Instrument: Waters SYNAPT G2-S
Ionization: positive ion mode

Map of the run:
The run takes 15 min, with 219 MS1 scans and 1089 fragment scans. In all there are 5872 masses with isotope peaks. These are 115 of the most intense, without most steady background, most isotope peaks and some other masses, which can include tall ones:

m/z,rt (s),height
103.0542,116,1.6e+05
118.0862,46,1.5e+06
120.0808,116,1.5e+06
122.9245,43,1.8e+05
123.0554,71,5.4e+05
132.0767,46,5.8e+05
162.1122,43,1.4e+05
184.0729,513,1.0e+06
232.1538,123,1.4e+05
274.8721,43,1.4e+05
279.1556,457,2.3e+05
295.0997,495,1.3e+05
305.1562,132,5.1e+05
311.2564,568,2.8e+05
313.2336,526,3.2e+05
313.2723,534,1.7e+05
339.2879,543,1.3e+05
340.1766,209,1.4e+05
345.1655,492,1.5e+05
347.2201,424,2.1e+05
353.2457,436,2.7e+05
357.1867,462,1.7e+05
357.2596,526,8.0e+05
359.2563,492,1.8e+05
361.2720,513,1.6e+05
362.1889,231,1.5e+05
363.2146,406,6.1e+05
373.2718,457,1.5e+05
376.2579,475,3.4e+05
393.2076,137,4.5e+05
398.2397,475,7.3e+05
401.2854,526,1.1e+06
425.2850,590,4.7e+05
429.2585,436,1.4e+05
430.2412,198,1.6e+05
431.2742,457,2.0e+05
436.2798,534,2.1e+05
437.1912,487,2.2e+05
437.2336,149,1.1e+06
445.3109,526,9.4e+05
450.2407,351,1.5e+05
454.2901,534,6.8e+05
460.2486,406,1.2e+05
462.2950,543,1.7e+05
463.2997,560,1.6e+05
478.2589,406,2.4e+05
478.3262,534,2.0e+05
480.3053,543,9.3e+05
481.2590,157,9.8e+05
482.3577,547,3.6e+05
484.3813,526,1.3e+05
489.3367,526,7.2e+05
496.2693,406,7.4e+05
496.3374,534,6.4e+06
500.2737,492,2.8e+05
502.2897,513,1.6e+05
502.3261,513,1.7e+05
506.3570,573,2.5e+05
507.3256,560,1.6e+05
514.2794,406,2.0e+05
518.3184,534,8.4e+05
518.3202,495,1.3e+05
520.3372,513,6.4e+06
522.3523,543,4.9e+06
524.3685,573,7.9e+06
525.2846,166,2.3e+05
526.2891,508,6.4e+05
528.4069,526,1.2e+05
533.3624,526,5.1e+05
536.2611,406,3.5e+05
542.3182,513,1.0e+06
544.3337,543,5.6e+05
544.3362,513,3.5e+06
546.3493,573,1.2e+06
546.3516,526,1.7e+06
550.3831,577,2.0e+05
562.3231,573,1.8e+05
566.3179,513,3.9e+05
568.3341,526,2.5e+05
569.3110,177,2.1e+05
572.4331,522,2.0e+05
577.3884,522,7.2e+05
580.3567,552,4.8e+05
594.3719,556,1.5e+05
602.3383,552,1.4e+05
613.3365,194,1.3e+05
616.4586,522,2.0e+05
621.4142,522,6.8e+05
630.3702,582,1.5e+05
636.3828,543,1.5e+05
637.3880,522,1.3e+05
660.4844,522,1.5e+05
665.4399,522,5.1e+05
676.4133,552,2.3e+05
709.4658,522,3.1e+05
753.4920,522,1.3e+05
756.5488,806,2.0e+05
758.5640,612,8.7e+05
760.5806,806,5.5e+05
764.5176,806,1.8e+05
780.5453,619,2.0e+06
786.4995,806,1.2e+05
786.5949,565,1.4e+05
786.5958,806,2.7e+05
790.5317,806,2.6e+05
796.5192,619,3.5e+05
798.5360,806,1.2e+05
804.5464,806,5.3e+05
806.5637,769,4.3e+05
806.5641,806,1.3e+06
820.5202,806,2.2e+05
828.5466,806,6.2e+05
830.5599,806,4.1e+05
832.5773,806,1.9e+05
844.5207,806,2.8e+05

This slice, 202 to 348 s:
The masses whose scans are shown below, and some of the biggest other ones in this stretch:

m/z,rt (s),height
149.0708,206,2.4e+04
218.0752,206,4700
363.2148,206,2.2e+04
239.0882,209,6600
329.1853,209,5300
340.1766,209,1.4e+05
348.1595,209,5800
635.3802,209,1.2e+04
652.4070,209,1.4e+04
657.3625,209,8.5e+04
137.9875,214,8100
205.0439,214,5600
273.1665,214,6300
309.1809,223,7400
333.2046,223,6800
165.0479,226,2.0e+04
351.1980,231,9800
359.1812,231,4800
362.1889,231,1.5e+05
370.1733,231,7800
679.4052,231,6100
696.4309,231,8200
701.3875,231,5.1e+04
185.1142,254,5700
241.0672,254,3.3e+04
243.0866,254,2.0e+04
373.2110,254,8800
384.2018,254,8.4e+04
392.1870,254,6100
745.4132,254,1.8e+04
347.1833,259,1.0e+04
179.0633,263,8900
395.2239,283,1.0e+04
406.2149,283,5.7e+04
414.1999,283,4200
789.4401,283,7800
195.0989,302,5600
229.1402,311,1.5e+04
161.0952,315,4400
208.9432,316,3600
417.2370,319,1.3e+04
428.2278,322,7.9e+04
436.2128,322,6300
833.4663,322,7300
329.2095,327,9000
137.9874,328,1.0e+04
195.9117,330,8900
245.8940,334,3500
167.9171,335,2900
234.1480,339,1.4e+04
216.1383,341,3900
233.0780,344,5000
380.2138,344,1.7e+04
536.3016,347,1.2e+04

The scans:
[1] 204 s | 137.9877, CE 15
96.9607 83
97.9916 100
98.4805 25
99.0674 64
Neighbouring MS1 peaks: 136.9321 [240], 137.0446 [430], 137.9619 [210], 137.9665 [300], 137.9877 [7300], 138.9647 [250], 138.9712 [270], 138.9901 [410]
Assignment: Likely inorganic or metal-containing ion. A better scan would help confirm this. (p = 0.78)

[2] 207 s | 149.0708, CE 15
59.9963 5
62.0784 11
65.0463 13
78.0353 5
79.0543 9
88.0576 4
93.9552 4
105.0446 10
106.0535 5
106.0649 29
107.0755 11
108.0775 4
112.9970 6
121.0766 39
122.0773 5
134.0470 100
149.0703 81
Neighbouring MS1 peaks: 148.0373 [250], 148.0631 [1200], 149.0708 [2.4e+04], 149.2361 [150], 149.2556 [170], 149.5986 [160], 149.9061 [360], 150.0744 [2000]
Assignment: Likely formula C8H8N2O ([M+H]+, ion C8H9N2O+). A better scan would help confirm this. (p = 0.76).
Peak assignments: 79.0543: C6H7+ (C2H2N2O lost) | 105.0446: C6H5N2+ (C2H4O lost) | 106.0649: C7H8N+ (HNCO lost) | 121.0766: C7H9N2+ (CO lost) | 134.0470: C7H6N2O+• | 149.0703: C8H9N2O+ (precursor)
Structure candidates for C8H8N2O [M+H]+, most likely first: 5-methoxybenzimidazole, COc1ccc2nc[nH]c2c1, p=18% | something else, p=82%

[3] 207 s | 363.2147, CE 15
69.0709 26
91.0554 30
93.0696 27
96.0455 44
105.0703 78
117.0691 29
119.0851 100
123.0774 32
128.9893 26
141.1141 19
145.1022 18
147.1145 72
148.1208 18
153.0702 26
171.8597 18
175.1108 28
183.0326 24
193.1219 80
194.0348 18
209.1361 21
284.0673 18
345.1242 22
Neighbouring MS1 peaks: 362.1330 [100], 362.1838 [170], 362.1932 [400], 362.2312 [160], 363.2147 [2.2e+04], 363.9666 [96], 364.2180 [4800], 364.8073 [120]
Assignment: Best ion formula, uncertain: C21H31O5+. Much of the strong signal is not assigned to this ion.

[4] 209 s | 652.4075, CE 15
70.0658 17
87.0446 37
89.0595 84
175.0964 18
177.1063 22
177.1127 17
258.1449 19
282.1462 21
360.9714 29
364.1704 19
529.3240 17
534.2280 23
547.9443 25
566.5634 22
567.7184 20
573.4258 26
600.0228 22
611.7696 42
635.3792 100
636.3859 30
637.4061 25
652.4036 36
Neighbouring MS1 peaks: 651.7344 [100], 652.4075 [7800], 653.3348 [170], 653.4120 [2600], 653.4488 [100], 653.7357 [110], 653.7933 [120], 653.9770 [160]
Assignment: Best ion formula, uncertain: C28H62NO15+.

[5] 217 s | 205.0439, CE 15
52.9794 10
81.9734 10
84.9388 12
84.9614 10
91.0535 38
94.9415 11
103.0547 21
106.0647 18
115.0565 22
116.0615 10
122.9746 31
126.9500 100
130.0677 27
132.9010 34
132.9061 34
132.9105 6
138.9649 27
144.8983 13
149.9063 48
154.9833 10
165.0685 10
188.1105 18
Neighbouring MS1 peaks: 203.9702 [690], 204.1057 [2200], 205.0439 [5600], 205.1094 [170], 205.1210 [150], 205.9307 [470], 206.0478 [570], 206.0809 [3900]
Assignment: Unknown.

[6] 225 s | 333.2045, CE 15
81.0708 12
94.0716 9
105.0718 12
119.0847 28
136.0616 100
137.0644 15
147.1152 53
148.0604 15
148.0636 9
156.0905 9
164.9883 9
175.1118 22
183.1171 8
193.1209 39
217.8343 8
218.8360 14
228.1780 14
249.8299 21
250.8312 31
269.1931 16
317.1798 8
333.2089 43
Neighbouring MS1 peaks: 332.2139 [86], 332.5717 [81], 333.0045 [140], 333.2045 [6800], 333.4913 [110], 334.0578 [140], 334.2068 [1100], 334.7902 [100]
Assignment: Best ion formula, uncertain: C20H29O4+. Much of the strong signal is not assigned to this ion.

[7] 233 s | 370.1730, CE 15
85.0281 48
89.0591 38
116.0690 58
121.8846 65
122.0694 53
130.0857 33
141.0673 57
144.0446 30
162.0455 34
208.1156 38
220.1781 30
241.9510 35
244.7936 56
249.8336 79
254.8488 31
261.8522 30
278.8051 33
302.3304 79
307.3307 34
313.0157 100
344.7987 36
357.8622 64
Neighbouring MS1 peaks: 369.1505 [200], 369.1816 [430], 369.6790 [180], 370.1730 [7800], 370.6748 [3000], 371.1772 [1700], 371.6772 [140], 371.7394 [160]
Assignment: Unassigned.

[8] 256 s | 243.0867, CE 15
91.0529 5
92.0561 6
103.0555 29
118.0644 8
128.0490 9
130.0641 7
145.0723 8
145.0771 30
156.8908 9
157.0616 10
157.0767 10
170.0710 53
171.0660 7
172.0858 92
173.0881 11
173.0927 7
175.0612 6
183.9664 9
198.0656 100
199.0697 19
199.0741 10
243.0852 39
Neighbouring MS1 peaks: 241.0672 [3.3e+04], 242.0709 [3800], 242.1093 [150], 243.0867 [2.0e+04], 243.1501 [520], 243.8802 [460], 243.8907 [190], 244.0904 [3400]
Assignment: Mass differences fit CH3NO to 198.0656.

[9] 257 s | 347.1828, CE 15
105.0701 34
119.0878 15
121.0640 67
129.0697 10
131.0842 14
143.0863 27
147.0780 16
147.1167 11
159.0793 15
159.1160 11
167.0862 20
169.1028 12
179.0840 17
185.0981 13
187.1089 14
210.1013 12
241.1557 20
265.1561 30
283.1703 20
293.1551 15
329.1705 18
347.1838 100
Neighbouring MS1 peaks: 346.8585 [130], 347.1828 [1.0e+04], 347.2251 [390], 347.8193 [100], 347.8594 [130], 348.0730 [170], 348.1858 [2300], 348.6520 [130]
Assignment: The ion is C20H27O5+. A better scan would help confirm this.

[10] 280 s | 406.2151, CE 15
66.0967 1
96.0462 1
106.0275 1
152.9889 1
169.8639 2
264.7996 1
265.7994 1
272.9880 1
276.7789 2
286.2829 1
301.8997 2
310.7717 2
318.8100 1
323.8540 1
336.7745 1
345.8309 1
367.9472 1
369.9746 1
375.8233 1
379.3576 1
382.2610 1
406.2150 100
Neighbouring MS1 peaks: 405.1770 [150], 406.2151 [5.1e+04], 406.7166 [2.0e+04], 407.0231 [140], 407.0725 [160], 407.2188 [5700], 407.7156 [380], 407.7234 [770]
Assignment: Likely multiply charged ion. Another ion of the same compound would help confirm this. (p = 0.90)

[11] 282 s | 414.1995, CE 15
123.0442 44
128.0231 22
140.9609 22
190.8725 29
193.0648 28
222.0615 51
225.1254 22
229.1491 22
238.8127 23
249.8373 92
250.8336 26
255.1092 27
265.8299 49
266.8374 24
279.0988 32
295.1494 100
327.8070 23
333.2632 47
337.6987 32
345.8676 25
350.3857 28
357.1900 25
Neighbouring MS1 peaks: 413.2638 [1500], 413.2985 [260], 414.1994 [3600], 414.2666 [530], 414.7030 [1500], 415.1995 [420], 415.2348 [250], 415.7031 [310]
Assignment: No annotation.

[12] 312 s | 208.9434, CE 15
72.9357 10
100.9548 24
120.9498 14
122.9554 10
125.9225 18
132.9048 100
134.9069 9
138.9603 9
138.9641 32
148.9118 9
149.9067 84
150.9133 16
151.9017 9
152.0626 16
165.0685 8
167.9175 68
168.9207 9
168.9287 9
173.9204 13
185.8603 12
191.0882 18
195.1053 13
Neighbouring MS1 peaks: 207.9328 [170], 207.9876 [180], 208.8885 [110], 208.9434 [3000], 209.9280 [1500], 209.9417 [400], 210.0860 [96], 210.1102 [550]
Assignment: Likely inorganic or metal-containing ion. A better scan would help confirm this. (p = 0.78)

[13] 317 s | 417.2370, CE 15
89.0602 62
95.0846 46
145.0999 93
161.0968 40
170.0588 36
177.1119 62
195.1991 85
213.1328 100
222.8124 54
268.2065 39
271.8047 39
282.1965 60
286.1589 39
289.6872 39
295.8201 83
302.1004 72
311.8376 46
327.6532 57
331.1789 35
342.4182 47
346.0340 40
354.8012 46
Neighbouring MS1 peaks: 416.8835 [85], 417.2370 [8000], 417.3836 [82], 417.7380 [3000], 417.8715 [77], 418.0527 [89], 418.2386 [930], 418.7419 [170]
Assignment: No annotation.

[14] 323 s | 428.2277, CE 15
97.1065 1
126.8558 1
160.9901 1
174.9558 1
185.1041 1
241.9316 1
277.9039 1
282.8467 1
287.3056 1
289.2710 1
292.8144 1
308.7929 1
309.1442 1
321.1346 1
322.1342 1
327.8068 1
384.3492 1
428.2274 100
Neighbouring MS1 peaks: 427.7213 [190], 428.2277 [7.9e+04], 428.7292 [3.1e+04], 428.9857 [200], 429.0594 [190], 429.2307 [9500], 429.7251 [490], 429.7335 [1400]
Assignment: Likely multiply charged ion. Another ion of the same compound would help confirm this. (p = 0.90)

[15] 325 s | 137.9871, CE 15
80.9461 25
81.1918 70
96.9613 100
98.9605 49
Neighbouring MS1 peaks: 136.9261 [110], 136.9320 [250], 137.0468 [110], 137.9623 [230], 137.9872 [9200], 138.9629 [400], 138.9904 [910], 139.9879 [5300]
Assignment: Likely inorganic or metal-containing ion. A better scan would help confirm this. (p = 0.78)

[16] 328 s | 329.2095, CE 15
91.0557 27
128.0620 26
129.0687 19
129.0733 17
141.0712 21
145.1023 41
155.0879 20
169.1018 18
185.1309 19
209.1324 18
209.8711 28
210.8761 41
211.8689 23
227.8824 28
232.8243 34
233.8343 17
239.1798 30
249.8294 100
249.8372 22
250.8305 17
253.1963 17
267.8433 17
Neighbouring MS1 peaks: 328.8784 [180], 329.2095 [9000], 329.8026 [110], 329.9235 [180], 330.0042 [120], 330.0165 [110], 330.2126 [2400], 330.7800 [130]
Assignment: Unknown.

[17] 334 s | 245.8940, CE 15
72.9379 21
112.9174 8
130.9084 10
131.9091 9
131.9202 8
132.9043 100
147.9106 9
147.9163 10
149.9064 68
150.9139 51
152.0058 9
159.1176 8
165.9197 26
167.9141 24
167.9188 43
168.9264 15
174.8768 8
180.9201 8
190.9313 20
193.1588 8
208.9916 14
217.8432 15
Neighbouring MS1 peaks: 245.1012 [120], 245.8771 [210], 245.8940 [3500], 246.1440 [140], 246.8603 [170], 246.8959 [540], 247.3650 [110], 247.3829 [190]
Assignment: Likely inorganic or metal-containing ion. (p = 0.80)

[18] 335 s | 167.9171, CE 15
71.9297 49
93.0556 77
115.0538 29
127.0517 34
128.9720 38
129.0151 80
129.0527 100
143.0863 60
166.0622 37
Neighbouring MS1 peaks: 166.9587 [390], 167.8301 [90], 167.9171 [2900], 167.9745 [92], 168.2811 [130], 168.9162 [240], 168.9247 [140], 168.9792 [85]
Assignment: Likely inorganic or metal-containing ion. A better scan would help confirm this. (p = 0.78)

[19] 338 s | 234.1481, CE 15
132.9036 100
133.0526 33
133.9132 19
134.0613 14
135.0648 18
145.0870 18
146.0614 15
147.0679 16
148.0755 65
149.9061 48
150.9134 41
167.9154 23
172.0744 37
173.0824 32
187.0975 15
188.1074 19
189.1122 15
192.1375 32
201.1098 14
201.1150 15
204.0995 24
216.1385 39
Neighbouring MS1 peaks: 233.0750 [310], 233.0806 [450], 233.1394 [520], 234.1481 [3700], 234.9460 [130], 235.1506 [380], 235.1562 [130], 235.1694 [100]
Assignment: Best ion formula, uncertain: C14H20NO2+. Another ion of the same compound would help confirm this. Much of the strong signal is not assigned to this ion.

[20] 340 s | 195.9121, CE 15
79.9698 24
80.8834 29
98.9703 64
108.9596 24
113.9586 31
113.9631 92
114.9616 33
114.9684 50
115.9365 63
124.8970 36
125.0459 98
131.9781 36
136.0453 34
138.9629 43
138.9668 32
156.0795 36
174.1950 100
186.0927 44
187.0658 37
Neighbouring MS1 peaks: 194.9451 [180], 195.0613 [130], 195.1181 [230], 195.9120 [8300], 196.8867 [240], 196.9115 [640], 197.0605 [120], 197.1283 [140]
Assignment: Likely inorganic or metal-containing ion. A better scan would help confirm this. (p = 0.78)

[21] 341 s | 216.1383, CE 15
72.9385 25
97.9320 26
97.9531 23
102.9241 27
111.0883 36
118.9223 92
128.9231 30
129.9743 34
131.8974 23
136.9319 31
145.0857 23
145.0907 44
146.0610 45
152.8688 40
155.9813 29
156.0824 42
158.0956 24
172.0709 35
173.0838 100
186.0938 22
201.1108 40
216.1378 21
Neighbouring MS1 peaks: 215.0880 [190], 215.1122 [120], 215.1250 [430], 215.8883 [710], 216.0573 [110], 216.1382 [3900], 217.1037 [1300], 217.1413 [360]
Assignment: Best ion formula, uncertain: C14H18NO+. A better scan would help confirm this. Much of the strong signal is not assigned to this ion.

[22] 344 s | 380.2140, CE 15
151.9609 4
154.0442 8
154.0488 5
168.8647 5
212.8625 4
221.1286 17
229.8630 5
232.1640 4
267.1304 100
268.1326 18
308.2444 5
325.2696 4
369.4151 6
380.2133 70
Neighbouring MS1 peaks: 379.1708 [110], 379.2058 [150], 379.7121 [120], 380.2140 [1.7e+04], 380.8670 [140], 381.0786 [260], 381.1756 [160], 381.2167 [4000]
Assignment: Likely formula C17H31N3O5 ([M+Na]+, ion C17H31N3NaO5+). A better scan would help confirm this. (p = 0.76).
Peak assignments: 154.0488: C7H8NO3+ | 267.1304: C11H20N2NaO4+ | 380.2133: C17H31N3NaO5+ (precursor)

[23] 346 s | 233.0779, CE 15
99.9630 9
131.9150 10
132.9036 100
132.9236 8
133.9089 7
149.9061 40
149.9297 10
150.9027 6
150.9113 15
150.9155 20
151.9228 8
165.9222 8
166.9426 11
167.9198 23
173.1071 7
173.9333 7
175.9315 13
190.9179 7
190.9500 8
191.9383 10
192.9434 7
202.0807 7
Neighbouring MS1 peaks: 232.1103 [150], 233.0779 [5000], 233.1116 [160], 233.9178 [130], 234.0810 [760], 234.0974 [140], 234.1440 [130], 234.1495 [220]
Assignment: Likely inorganic or metal-containing ion. A better scan would help confirm this. (p = 0.78)

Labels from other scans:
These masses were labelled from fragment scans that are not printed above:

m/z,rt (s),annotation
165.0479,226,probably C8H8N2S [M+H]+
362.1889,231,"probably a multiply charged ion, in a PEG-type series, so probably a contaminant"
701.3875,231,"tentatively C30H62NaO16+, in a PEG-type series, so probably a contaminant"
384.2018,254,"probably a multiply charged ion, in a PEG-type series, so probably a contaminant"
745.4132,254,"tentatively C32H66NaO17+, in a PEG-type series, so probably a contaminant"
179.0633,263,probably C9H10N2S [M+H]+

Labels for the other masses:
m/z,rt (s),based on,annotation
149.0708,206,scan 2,probably C8H8N2O [M+H]+
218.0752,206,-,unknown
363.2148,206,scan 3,tentatively C21H31O5+ (the spectrum may be mixed)
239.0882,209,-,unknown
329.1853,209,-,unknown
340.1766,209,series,"probably an ethoxylated polymer, one of a series 44.026 Da apart in neutral mass"
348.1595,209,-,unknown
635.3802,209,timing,"probably [M+H]+ of the molecule that gives 652.4070 (tentatively C28H58O15), in a PEG-type series, so probably a contaminant"
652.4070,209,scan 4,"tentatively C28H62NO15+, which with 635.3802 and 657.3625 fits [M+NH4]+ of C28H58O15, in a PEG-type series, so probably a contaminant"
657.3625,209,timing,"probably [M+Na]+ of the molecule that gives 652.4070 (tentatively C28H58O15), in a PEG-type series, so probably a contaminant"
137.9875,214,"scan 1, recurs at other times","probably an inorganic or metal-containing ion (perhaps background, or a peak's tail)"
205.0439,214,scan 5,unknown
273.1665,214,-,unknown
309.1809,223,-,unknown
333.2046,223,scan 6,tentatively C20H29O4+ (the spectrum may be mixed)
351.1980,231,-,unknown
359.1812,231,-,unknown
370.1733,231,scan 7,unknown
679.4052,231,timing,"probably [M+H]+ of the molecule that gives 701.3875 (tentatively C30H62O16), in a PEG-type series, so probably a contaminant"
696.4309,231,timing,"probably [M+NH4]+ of the molecule that gives 701.3875 (tentatively C30H62O16), in a PEG-type series, so probably a contaminant"
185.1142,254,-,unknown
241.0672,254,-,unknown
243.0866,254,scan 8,unknown
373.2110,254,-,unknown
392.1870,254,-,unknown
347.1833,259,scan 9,probably C20H27O5+
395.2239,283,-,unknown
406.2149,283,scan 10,"probably a multiply charged ion, in a PEG-type series, so probably a contaminant"
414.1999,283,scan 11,unknown
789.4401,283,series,"probably an ethoxylated polymer, one of a series 44.026 Da apart in neutral mass"
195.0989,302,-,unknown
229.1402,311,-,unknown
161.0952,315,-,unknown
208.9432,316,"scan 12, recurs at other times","probably an inorganic or metal-containing ion (perhaps background, or a peak's tail)"
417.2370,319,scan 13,unknown
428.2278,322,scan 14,"probably a multiply charged ion, in a PEG-type series, so probably a contaminant"
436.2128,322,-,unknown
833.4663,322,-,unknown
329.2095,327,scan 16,unknown
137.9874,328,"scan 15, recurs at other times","probably an inorganic or metal-containing ion (perhaps background, or a peak's tail)"
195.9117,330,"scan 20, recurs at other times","probably an inorganic or metal-containing ion (perhaps background, or a peak's tail)"
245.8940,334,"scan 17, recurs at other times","probably an inorganic or metal-containing ion (perhaps background, or a peak's tail)"
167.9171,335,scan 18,probably an inorganic or metal-containing ion
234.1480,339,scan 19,tentatively C14H20NO2+ (the spectrum may be mixed)
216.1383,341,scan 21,tentatively C14H18NO+ (the spectrum may be mixed)
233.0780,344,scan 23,probably an inorganic or metal-containing ion
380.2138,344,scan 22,probably C17H31N3O5 [M+Na]+
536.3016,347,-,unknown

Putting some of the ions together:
- At 209 s, 3 masses probably come from one molecule, C28H58O15, in a PEG-type series, so probably a contaminant: 652.4070 [M+NH4]+, 635.3802 [M+H]+ and 657.3625 [M+Na]+.
- At 231 s, 3 masses probably come from one molecule, C30H62O16, in a PEG-type series, so probably a contaminant: 701.3875 [M+Na]+, 679.4052 [M+H]+ and 696.4309 [M+NH4]+.